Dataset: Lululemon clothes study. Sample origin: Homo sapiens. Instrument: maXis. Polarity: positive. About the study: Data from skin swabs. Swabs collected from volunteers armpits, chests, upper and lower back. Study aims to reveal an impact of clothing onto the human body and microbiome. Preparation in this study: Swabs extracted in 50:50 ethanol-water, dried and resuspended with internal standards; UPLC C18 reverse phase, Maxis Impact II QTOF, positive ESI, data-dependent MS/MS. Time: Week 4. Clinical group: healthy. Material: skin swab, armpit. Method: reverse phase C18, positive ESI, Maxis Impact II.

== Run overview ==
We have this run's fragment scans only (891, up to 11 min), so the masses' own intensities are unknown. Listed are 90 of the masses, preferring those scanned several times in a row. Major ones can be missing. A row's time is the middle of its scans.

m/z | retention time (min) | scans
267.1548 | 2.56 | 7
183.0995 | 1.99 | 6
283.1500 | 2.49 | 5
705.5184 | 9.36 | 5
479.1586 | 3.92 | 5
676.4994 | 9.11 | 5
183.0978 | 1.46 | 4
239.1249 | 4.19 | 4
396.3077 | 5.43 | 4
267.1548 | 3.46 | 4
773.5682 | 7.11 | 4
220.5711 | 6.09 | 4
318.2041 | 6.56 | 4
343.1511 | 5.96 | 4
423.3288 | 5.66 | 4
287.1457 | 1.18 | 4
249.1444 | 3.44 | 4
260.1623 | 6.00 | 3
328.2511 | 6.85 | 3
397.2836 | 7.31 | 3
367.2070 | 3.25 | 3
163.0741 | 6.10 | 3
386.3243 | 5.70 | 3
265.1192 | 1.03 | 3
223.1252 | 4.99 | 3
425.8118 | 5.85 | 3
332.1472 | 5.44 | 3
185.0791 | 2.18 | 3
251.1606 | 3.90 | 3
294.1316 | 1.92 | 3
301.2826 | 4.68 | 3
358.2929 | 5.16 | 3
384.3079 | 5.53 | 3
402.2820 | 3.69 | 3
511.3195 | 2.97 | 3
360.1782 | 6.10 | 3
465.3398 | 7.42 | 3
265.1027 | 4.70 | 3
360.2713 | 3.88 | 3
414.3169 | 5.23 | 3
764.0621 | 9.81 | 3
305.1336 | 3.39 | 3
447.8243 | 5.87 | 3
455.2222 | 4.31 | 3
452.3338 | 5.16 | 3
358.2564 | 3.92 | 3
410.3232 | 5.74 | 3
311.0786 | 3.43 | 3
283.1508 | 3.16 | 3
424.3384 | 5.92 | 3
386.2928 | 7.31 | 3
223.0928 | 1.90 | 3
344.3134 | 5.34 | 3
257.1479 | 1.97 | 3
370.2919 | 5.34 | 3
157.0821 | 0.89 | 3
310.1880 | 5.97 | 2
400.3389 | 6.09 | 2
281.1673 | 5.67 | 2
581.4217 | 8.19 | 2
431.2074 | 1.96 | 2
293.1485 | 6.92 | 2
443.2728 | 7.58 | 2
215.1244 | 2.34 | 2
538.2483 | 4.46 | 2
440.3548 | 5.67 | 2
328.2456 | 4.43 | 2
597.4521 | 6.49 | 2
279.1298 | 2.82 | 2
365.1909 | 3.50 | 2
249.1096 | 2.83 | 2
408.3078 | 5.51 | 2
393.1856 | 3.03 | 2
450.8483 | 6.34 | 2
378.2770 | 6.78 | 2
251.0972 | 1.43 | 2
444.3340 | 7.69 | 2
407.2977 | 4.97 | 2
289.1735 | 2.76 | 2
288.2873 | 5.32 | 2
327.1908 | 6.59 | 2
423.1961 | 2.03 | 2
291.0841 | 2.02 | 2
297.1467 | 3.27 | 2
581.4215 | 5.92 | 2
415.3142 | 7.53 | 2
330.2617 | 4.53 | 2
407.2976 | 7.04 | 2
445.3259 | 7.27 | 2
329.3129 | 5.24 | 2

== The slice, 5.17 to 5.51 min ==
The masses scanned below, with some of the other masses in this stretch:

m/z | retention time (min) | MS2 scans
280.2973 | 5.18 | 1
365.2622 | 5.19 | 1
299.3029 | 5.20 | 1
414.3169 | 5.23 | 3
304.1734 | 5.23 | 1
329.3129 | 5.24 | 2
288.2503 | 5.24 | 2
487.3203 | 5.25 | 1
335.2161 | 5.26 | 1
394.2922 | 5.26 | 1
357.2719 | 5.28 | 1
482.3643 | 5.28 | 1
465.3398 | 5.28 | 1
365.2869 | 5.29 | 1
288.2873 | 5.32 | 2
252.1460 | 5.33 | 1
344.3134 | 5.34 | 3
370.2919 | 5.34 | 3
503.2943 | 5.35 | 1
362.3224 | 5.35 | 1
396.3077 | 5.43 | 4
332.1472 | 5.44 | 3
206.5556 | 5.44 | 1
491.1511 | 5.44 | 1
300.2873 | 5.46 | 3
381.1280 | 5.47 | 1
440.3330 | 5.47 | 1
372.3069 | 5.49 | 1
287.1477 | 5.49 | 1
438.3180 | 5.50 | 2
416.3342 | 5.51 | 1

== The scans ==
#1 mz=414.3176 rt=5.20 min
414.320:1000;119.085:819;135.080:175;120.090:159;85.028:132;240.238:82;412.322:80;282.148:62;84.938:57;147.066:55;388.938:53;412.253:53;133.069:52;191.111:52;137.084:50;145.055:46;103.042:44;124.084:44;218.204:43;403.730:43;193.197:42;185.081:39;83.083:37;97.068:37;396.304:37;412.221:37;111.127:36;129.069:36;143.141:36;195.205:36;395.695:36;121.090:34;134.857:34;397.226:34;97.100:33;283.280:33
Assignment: Tentative composition C23H44NO5+. A better scan would help confirm this.
Annotated peaks: 414.320 precursor; 193.197 C14H25+; 185.081 C9H13O4+; 147.066 C6H11O4+; 143.141 C9H19O+; 135.080 C9H11O+; 129.069 C10H9+; 119.085 C9H11+; 97.100 C7H13+; 85.028 C4H5O2+

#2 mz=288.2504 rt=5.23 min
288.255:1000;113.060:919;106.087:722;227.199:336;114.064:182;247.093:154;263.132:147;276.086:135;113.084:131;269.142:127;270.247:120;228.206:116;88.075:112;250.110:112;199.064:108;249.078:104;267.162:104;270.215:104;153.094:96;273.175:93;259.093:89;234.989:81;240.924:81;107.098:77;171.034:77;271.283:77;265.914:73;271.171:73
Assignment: Tentatively Lauryl diethanolamide, CCCCCCCCCCCC(=O)N(CCO)CCO or a related isomer (C16H33NO3, [M+H]+). A better scan would help confirm this.
Annotated peaks: 288.255 precursor; 227.199 C14H27O2+ (loss of C2H7NO); 113.060 C6H9O2+; 106.087 C4H12NO2+; 88.075 C4H10NO+
Chance of each structure for C16H33NO3 [M+H]+: Lauryl diethanolamide, CCCCCCCCCCCC(=O)N(CCO)CCO 0.24; other 0.76

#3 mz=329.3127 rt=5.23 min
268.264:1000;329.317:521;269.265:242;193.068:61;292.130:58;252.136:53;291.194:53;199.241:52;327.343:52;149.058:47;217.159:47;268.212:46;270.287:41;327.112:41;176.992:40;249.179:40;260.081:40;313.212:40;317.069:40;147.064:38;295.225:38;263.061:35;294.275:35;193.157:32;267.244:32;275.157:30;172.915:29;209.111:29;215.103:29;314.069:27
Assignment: Ion C19H41N2O2+, likely [M+H]+ of C19H40N2O2; structure open. A better scan would help confirm this.
Annotated peaks: 329.317 precursor; 268.264 C17H34NO+ (loss of C2H7NO); 199.241 C14H31+
Chance of each structure for C19H40N2O2 [M+H]+: N,N-dimethyl-3-(tetradecanoylamino)propan-1-amine oxide, CCCCCCCCCCCCCC(=O)NCCC[N+](C)(C)[O-] 0.33; 6-(2-hydroxyethylamino)-N-undecylhexanamide, CCCCCCCCCCCNC(=O)CCCCCNCCO 0.03; other 0.64

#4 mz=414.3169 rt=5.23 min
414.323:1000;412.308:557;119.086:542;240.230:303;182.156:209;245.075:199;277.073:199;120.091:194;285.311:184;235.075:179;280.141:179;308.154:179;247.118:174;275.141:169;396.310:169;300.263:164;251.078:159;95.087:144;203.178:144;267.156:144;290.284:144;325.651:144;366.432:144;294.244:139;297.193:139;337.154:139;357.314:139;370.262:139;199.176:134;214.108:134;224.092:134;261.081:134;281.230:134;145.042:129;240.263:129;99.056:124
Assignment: Mass differences fit H2O to 396.310. Small ions: 99.056 C4H7N2O+, 95.087 C7H11+. Formula candidates: C23H44NO5+, score 0.22. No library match.

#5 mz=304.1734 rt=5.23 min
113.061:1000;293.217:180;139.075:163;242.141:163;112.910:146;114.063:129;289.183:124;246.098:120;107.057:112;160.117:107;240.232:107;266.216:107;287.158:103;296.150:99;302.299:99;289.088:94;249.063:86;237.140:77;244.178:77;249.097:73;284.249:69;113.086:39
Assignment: Ion C14H26NO6+, likely [M+NH4]+ of C14H22O6; structure open. A better scan would help confirm this.
Annotated peaks: 246.098 C10H16NO6+ (loss of C4H10); 242.141 C12H20NO4+ (loss of C2H6O2); 139.075 C8H11O2+; 113.061 C6H9O2+
Chance of each structure for C14H22O6 [M+NH4]+: C=C(C)C(=O)OCCOCCOCCOC(=O)C(=C)C 0.40; CC=CC(=O)OCCOCCOCCOC(=O)C=CC 0.03; other 0.57

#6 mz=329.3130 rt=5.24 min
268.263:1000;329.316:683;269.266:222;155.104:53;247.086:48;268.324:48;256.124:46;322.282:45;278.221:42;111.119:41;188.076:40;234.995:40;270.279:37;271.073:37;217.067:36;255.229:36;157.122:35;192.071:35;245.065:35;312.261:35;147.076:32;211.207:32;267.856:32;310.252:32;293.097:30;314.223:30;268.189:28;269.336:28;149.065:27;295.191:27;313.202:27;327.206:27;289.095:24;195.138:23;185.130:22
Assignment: Ion C19H41N2O2+, likely [M+H]+ of C19H40N2O2; structure open. A better scan would help confirm this.
Annotated peaks: 329.316 precursor; 268.263 C17H34NO+ (loss of C2H7NO); 111.119 C8H15+
Chance of each structure for C19H40N2O2 [M+H]+: N,N-dimethyl-3-(tetradecanoylamino)propan-1-amine oxide, CCCCCCCCCCCCCC(=O)NCCC[N+](C)(C)[O-] 0.33; 6-(2-hydroxyethylamino)-N-undecylhexanamide, CCCCCCCCCCCNC(=O)CCCCCNCCO 0.03; other 0.64

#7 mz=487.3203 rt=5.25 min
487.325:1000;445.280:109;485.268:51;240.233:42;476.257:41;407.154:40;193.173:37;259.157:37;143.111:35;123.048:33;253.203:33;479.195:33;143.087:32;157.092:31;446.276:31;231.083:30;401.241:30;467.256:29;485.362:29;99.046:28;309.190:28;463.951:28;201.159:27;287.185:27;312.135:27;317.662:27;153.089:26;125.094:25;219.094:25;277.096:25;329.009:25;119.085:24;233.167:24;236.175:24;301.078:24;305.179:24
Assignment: Tentative composition C24H48NaO8+. This ion alone may not settle the call.

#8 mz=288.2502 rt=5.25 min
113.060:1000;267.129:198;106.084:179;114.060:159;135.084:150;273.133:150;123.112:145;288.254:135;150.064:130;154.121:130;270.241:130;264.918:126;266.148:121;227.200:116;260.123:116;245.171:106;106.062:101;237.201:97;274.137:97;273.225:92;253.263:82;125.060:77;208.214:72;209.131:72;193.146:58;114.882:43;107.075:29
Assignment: Tentative composition C16H34NO3+. A better scan would help confirm this.

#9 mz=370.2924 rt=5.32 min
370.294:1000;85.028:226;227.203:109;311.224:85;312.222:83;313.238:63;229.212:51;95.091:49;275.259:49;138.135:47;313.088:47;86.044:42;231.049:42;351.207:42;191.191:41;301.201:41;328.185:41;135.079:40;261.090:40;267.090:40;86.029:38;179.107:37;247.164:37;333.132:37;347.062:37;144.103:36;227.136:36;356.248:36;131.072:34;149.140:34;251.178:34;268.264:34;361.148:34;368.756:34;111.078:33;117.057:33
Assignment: Tentative composition C21H40NO4+. A better scan would help confirm this.

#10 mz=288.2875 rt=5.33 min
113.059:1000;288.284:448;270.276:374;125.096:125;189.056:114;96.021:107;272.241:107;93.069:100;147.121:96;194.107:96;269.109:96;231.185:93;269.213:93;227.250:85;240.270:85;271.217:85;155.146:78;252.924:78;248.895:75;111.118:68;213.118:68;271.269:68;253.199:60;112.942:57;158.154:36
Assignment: Tentative composition C17H38NO2+. A better scan would help confirm this.

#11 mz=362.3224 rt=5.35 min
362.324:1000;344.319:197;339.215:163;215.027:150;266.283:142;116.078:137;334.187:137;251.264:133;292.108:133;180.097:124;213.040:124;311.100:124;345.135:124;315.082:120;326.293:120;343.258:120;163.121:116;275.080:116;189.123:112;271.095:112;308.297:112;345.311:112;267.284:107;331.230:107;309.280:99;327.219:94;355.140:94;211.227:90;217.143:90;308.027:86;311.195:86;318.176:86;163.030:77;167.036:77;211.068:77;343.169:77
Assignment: Tentative composition C20H44NO4+. This ion alone may not settle the call. Much of the strong signal is not assigned to this ion.

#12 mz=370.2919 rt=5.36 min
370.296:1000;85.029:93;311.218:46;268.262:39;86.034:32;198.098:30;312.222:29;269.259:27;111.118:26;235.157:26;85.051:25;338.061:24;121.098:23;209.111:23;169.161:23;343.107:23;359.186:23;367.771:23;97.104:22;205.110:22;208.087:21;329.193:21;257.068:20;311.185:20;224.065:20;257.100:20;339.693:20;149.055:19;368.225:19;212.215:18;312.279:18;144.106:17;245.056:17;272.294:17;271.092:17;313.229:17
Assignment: Tentative composition C21H40NO4+. A better scan would help confirm this.

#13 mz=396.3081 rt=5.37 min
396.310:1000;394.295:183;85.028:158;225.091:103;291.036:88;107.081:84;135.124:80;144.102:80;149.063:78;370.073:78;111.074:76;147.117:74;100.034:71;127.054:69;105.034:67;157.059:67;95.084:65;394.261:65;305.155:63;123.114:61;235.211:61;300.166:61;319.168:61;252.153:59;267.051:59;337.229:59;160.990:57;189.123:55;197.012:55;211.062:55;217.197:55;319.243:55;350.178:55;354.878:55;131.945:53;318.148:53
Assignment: Tentative composition C23H42NO4+. A better scan would help confirm this.

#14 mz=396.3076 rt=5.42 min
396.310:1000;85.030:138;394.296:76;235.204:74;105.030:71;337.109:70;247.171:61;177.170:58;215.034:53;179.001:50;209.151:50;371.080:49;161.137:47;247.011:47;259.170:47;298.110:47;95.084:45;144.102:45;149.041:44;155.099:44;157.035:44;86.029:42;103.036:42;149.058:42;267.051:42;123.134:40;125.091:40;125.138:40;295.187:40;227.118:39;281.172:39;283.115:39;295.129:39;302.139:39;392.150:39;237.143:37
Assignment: Tentative composition C23H42NO4+. A better scan would help confirm this.

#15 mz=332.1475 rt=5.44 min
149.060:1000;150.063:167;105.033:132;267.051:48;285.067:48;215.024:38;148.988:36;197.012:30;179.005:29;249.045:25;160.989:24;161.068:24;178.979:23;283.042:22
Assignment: Tentatively Diethylene glycol dibenzoate, O=C(OCCOCCOC(=O)c1ccccc1)c1ccccc1 or a related isomer (C18H18O5, [M+NH4]+).
Annotated peaks: 149.060 C9H9O2+; 105.033 C7H5O+
Chance of each structure for C18H18O5 [M+NH4]+: Diethylene glycol dibenzoate, O=C(OCCOCCOC(=O)c1ccccc1)c1ccccc1 0.45; other 0.55

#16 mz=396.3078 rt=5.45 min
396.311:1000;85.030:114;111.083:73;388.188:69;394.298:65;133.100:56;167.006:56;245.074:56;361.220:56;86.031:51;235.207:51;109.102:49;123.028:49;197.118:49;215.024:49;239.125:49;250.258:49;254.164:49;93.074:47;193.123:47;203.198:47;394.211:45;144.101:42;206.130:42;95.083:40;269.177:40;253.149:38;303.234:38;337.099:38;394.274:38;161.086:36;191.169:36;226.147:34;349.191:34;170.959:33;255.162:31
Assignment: Tentative composition C23H42NO4+. A better scan would help confirm this.

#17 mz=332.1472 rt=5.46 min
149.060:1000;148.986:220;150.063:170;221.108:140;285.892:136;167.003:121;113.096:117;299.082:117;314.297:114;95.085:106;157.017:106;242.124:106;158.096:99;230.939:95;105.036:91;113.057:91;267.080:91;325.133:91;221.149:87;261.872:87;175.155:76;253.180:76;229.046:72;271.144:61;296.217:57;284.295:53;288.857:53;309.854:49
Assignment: Ion C18H22NO5+, likely [M+NH4]+ of C18H18O5; structure open. A better scan would help confirm this.
Annotated peaks: 158.096 C11H12N+; 149.060 C9H9O2+; 113.096 C7H13O+; 95.085 C7H11+
Chance of each structure for C18H18O5 [M+NH4]+: Diethylene glycol dibenzoate, O=C(OCCOCCOC(=O)c1ccccc1)c1ccccc1 0.32; other 0.68

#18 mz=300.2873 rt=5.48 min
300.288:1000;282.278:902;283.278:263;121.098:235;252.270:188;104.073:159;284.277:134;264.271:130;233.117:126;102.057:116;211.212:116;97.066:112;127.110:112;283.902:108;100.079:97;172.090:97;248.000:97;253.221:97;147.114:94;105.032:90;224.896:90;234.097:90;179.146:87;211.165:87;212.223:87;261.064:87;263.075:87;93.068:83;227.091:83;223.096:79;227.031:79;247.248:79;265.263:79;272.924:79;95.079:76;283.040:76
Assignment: Ion formula C18H38NO2+; adduct and structure open.

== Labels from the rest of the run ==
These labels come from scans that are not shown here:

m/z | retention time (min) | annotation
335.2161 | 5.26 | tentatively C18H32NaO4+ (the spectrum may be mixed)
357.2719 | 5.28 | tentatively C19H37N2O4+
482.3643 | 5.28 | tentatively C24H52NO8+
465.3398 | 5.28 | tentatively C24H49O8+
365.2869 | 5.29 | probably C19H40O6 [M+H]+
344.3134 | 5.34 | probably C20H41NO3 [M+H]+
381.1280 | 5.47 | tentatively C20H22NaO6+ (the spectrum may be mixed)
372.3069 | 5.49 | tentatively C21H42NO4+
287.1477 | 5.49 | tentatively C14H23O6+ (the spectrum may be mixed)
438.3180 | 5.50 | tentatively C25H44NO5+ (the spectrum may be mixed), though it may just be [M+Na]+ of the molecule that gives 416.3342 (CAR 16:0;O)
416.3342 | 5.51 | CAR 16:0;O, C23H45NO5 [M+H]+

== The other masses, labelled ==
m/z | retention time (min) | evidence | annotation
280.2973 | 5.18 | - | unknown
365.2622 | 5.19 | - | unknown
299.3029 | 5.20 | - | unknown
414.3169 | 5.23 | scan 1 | tentatively C23H44NO5+
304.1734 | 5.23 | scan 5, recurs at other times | probably C14H22O6 [M+NH4]+ (perhaps background, or a peak's tail)
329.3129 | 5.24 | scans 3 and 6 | probably C19H40N2O2 [M+H]+
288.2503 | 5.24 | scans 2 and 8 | tentatively Lauryl diethanolamide or an isomer, C16H33NO3 [M+H]+, usually a lab contaminant
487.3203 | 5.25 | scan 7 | tentatively C24H48NaO8+
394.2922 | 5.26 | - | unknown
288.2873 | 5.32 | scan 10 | tentatively C17H38NO2+
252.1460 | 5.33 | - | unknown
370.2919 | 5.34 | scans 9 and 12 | tentatively C21H40NO4+
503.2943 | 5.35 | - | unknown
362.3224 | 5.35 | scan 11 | tentatively C20H44NO4+ (the spectrum may be mixed)
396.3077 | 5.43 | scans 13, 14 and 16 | tentatively C23H42NO4+
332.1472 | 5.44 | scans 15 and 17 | tentatively Diethylene glycol dibenzoate or an isomer, C18H18O5 [M+NH4]+, usually a lab contaminant
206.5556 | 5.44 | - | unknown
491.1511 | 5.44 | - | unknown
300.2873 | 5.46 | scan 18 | probably C18H38NO2+
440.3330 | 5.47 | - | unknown